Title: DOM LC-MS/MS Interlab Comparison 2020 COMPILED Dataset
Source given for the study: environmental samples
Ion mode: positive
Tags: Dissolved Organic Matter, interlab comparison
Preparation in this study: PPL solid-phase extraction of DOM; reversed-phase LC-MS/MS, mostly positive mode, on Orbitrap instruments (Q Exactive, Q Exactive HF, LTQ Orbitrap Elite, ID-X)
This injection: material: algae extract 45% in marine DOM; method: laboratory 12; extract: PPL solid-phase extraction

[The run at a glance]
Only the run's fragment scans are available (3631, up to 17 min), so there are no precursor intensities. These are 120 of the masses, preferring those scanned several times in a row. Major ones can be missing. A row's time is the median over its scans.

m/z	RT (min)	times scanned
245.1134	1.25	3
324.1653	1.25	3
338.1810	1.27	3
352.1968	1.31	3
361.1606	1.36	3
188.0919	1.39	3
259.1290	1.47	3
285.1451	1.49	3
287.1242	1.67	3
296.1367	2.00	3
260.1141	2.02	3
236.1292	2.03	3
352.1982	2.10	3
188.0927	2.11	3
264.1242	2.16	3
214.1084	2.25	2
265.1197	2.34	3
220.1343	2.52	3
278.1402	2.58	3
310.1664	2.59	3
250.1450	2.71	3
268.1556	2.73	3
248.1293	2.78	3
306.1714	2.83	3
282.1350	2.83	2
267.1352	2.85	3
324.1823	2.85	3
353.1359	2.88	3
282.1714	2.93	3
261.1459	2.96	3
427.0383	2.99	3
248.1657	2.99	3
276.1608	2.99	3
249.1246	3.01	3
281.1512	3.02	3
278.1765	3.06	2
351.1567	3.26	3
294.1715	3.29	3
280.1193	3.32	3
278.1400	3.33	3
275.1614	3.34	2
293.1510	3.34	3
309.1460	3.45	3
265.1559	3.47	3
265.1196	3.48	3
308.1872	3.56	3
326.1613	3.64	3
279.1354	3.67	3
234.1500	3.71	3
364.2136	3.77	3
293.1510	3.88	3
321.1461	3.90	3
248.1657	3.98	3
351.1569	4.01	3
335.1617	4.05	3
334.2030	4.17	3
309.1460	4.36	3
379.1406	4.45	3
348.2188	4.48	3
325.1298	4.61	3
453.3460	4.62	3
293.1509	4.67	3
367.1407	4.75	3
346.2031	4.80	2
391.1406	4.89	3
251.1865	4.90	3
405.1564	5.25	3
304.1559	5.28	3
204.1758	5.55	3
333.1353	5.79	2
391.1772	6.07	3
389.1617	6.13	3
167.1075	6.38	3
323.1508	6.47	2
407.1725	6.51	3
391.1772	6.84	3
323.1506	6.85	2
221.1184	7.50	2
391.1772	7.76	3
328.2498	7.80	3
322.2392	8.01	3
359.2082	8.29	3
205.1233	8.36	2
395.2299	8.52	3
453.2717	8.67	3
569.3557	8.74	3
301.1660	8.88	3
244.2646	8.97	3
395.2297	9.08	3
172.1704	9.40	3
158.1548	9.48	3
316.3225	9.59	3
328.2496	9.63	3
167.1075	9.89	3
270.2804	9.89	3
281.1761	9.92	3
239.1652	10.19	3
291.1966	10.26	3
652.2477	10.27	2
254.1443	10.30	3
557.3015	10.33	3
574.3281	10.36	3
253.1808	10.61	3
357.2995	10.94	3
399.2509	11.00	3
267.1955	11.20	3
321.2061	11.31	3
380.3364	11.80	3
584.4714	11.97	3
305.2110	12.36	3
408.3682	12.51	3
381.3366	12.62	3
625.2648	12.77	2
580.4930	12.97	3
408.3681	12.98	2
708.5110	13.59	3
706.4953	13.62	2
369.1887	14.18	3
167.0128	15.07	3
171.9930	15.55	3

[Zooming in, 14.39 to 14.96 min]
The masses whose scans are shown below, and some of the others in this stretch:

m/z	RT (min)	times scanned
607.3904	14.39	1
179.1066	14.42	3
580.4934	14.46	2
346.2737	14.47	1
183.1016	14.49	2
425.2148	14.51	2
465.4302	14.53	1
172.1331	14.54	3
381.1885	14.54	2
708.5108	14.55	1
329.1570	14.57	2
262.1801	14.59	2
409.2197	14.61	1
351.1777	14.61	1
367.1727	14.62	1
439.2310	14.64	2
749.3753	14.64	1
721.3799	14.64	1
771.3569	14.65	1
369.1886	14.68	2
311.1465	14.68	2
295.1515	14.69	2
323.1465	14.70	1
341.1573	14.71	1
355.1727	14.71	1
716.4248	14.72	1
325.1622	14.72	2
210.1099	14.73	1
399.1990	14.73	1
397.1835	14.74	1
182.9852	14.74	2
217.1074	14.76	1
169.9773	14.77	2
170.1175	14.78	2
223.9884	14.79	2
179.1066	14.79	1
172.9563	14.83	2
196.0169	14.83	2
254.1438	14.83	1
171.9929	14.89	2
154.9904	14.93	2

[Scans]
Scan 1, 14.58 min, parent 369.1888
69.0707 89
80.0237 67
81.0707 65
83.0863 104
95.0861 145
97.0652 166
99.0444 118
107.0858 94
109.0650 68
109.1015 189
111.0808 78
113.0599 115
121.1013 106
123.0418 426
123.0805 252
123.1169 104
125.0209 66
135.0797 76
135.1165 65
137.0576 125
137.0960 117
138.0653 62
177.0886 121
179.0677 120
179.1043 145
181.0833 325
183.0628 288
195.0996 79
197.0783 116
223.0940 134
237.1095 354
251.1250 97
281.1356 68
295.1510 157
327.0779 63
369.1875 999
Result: Small ions: 123.1169 C9H15+, 109.1015 C8H13+, 107.0858 C8H11+, 95.0861 C7H11+, 83.0863 C6H11+, 81.0707 C6H9+, 69.0707 C5H9+.

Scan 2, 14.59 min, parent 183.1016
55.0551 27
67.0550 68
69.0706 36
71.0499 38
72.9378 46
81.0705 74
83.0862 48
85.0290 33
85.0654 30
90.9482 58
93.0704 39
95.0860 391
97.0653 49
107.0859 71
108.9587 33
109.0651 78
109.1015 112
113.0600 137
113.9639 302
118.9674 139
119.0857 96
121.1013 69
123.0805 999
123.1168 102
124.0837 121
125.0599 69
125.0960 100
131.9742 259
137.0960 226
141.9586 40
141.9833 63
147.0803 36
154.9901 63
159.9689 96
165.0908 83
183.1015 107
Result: Likely formula C10H14O3 ([M+H]+, ion C10H15O3+).
Peaks: 67.0550 C5H7+ (loss of C5H8O3); 81.0705 C6H9+ (loss of C4H6O3); 83.0862 C6H11+ (loss of C4H4O3); 95.0860 C7H11+ (loss of C3H4O3); 97.0653 C6H9O+ (loss of C4H6O2); 107.0859 C8H11+ (loss of C2H4O3); 109.0651 C7H9O+ (loss of C3H6O2); 109.1015 C8H13+ (loss of C2H2O3); 113.0600 C6H9O2+ (loss of C4H6O); 119.0857 C9H11+ (loss of CH2O2 + H2O); 125.0599 C7H9O2+ (loss of C3H6O); 125.0960 C8H13O+ (loss of C2H2O2); 137.0960 C9H13O+ (loss of CH2O2); 183.1015 precursor

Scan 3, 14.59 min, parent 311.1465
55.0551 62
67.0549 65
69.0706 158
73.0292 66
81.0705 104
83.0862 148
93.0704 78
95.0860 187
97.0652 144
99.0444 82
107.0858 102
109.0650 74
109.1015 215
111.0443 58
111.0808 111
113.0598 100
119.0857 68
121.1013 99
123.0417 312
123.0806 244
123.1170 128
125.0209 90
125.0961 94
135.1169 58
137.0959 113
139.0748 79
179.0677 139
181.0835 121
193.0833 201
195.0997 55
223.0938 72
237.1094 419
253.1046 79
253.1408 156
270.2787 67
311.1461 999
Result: Small ions: 135.1169 C10H15+, 123.1170 C9H15+, 119.0857 C9H11+, 109.1015 C8H13+, 107.0858 C8H11+, 95.0860 C7H11+, 93.0704 C7H9+, 83.0862 C6H11+, 81.0705 C6H9+, 73.0292 C3H5O2+, 69.0706 C5H9+, 67.0549 C5H7+, 55.0551 C4H7+.

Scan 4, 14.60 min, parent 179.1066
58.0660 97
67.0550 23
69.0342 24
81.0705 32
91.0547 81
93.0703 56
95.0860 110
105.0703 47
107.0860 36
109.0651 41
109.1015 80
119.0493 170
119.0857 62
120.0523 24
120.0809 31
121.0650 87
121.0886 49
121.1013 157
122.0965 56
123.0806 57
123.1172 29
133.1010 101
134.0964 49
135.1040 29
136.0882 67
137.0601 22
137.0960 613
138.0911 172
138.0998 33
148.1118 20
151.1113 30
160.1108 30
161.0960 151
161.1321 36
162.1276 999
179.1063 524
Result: Composition C11H15O2+; not identified further. A better scan would help confirm this.

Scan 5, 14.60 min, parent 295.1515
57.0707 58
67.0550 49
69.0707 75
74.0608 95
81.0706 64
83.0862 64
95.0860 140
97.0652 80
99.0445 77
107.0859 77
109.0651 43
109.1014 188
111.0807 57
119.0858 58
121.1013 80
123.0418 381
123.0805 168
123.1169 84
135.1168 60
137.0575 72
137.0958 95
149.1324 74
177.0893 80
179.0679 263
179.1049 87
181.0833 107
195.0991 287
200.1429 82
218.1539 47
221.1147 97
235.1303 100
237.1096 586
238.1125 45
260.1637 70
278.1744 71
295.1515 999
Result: Neutral losses: C2H4O2 to 235.1303. Small ions: 123.1169 C9H15+, 119.0858 C9H11+, 109.1014 C8H13+, 107.0859 C8H11+, 99.0445 C5H7O2+, 97.0652 C6H9O+, 95.0860 C7H11+, 83.0862 C6H11+, 81.0706 C6H9+, 74.0608 C3H8NO+, 69.0707 C5H9+, 67.0550 C5H7+, 57.0707 C4H9+.

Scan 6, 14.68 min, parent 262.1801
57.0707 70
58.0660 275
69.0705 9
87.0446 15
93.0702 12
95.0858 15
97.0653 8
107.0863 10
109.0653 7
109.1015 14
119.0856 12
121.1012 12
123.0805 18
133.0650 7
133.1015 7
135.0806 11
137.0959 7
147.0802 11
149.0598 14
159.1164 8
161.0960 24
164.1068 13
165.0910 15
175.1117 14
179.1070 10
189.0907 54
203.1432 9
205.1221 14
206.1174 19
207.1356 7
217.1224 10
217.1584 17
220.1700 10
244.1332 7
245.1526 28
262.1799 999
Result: Tentative formulas, best first: C16H24NO2+, score 0.29. Small ions: 109.1015 C8H13+, 95.0858 C7H11+, 87.0446 C4H7O2+, 58.0660 C3H8N+, 57.0707 C4H9+.

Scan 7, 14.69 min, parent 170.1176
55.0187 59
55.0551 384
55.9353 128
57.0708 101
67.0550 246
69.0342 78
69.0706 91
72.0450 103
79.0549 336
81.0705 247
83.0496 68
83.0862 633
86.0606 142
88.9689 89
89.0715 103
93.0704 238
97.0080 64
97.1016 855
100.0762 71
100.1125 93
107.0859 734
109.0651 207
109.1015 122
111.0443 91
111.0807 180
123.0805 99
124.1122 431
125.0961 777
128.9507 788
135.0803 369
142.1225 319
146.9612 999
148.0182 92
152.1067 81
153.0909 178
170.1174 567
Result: Composition C9H16NO2+; not identified further.
Peaks: 55.0187 C3H3O+ (loss of C6H13NO); 55.0551 C4H7+ (loss of C5H9NO2); 57.0708 C4H9+ (loss of C5H7NO2); 67.0550 C5H7+ (loss of C4H9NO2); 69.0342 C4H5O+ (loss of C5H11NO); 69.0706 C5H9+ (loss of C4H7NO2); 72.0450 C3H6NO+ (loss of C6H10O); 79.0549 C6H7+ (loss of C3H9NO2); 81.0705 C6H9+ (loss of C3H7NO2); 83.0496 C5H7O+ (loss of C4H9NO); 83.0862 C6H11+ (loss of C3H5NO2); 86.0606 C4H8NO+ (loss of C5H8O); 93.0704 C7H9+ (loss of C2H7NO2); 97.1016 C7H13+ (loss of C2H3NO2); 100.0762 C5H10NO+ (loss of C4H6O); 100.1125 C6H14N+ (loss of C3H2O2); 107.0859 C8H11+ (loss of CH5NO2); 109.0651 C7H9O+ (loss of C2H7NO); 109.1015 C8H13+ (loss of CH3NO2); 111.0443 C6H7O2+ (loss of C3H9N); 111.0807 C7H11O+ (loss of C2H5NO); 124.1122 C8H14N+ (loss of CH2O2); 125.0961 C8H13O+ (loss of CH3NO); 170.1174 precursor

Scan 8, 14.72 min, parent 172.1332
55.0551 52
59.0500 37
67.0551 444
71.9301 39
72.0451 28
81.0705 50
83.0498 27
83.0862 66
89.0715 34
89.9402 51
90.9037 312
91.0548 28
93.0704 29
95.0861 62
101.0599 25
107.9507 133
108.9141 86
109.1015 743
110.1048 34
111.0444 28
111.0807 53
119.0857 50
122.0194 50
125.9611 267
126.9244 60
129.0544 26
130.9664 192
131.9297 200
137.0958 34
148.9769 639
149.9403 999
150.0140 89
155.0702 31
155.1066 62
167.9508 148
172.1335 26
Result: Likely formula C9H14O2 ([M+NH4]+, ion C9H18NO2+). Some main peaks are unassigned, so the spectrum may be mixed.

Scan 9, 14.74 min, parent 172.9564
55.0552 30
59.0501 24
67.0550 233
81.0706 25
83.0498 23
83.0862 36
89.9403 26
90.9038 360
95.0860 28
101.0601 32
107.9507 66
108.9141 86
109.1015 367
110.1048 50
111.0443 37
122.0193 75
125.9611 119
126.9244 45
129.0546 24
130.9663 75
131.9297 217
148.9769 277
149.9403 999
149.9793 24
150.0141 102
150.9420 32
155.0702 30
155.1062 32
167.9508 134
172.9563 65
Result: Reads as inorganic or metal-containing ion. A better scan would help confirm this.

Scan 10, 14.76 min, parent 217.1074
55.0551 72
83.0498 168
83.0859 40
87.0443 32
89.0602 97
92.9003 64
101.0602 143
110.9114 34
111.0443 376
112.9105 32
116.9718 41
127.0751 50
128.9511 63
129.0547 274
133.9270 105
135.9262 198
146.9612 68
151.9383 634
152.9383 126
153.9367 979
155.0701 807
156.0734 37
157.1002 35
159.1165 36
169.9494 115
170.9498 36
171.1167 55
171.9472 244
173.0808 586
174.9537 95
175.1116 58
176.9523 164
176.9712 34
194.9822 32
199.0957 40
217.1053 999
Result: Small ions: 89.0602 C4H9O2+, 83.0498 C5H7O+, 55.0551 C4H7+.

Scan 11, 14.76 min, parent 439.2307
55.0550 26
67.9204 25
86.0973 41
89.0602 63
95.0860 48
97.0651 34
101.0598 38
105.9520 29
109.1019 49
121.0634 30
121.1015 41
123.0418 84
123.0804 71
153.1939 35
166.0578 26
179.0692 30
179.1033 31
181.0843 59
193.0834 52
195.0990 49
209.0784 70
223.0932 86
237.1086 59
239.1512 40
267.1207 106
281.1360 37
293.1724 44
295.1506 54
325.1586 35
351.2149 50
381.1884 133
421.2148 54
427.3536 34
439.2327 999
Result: Neutral losses: C6H10O4 to 293.1724. Small ions: 109.1019 C8H13+, 95.0860 C7H11+, 89.0602 C4H9O2+, 86.0973 C5H12N+, 55.0550 C4H7+. Commonly read as 89.0602 (polyethylene glycol unit), 86.0973 (leucine or isoleucine immonium), though other structures fit.

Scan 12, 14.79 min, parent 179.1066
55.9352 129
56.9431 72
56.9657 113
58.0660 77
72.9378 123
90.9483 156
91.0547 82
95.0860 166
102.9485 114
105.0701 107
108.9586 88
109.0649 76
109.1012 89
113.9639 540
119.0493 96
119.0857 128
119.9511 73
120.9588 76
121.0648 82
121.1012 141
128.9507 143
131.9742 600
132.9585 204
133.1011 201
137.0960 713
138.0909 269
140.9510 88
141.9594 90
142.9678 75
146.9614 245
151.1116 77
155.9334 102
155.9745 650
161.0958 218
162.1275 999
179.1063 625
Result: Tentative composition C11H15O2+. A better scan would help confirm this. Some main peaks are unassigned, so the spectrum may be mixed.

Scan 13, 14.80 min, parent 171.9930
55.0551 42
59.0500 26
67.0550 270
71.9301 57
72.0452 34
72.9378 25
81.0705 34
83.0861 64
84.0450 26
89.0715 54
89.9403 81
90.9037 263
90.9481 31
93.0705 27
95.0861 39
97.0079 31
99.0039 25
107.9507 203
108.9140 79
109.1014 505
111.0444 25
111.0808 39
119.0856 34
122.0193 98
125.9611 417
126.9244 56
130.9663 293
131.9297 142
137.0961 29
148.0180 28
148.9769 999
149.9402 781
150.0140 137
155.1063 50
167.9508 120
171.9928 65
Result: Reads as inorganic or metal-containing ion.

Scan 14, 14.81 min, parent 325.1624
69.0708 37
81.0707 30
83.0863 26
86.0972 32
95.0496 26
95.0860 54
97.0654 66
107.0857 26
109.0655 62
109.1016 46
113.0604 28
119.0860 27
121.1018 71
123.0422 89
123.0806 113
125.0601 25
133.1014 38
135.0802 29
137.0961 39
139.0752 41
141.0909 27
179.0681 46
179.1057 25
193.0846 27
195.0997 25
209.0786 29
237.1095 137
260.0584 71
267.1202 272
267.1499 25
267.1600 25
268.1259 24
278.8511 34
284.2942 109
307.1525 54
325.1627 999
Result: Tentative formulas, best first: C12H25N2O8+, score 0.56. The first would be C12H24N2O8 as [M+H]+. Under C12H25N2O8+: fragment formulas: 307.1525 C12H23N2O7+, 267.1202 C9H19N2O7+, 237.1095 C8H17N2O6+, 209.0786 C6H13N2O6+, 195.0997 C6H15N2O5+, 179.0681 C5H11N2O5+, 139.0752 C8H11O2+, 137.0961 C9H13O+, 125.0601 C7H9O2+, 119.0860 C9H11+, 113.0604 C6H9O2+, 109.1016 C8H13+, 109.0655 C7H9O+, 107.0857 C8H11+, 97.0654 C6H9O+, 95.0860 C7H11+, 95.0496 C6H7O+, 86.0972 C5H12N+, 83.0863 C6H11+, 81.0707 C6H9+, 69.0708 C5H9+. Neutral losses: H2O to 307.1525.

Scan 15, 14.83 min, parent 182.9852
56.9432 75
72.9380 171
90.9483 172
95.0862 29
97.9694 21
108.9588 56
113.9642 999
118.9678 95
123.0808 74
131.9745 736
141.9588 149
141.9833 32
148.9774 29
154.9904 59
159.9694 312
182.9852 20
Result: Reads as inorganic or metal-containing ion.

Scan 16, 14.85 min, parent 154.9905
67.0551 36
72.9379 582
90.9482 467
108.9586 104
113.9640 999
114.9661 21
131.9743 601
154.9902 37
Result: Reads as inorganic or metal-containing ion.

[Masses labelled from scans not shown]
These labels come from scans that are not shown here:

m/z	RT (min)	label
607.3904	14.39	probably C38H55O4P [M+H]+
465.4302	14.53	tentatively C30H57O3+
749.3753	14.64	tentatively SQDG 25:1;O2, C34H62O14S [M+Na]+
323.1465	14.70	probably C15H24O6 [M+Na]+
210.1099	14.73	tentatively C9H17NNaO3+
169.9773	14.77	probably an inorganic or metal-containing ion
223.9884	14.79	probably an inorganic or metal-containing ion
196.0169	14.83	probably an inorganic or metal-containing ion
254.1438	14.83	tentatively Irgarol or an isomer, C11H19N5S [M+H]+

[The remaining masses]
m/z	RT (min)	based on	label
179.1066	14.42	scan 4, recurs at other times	probably C11H15O2+ (perhaps background, or a peak's tail)
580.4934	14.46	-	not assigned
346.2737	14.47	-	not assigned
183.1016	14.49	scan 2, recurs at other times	probably C10H14O3 [M+H]+ (perhaps background, or a peak's tail)
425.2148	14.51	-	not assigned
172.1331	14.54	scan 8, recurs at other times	probably C9H14O2 [M+NH4]+ (the spectrum may be mixed) (perhaps background, or a peak's tail)
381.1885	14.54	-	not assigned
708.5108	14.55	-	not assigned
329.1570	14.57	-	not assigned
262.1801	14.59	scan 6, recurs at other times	not assigned (perhaps background, or a peak's tail)
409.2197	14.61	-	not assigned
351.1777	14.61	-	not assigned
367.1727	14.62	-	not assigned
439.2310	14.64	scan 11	not assigned
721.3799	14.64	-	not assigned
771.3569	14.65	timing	probably [M+2Na-H]+ of the molecule that gives 749.3753 (tentatively SQDG 25:1;O2)
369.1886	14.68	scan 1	not assigned
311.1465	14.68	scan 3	not assigned
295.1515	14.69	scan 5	not assigned
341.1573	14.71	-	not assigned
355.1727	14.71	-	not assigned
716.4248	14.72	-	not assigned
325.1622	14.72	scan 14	not assigned
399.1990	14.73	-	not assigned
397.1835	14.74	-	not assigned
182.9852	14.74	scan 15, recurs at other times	probably an inorganic or metal-containing ion (perhaps background, or a peak's tail)
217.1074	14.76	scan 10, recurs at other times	not assigned (perhaps background, or a peak's tail)
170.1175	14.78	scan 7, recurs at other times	C9H16NO2+ (perhaps background, or a peak's tail)
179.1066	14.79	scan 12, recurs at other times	tentatively C11H15O2+ (the spectrum may be mixed) (perhaps background, or a peak's tail)
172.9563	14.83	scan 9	probably an inorganic or metal-containing ion
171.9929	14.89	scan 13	probably an inorganic or metal-containing ion
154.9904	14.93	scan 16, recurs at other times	probably an inorganic or metal-containing ion (perhaps background, or a peak's tail)

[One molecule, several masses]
- At 14.64 min, 2 masses probably come from one molecule, tentatively SQDG 25:1;O2 (C34H62O14S): 749.3753 [M+Na]+ and 771.3569 [M+2Na-H]+.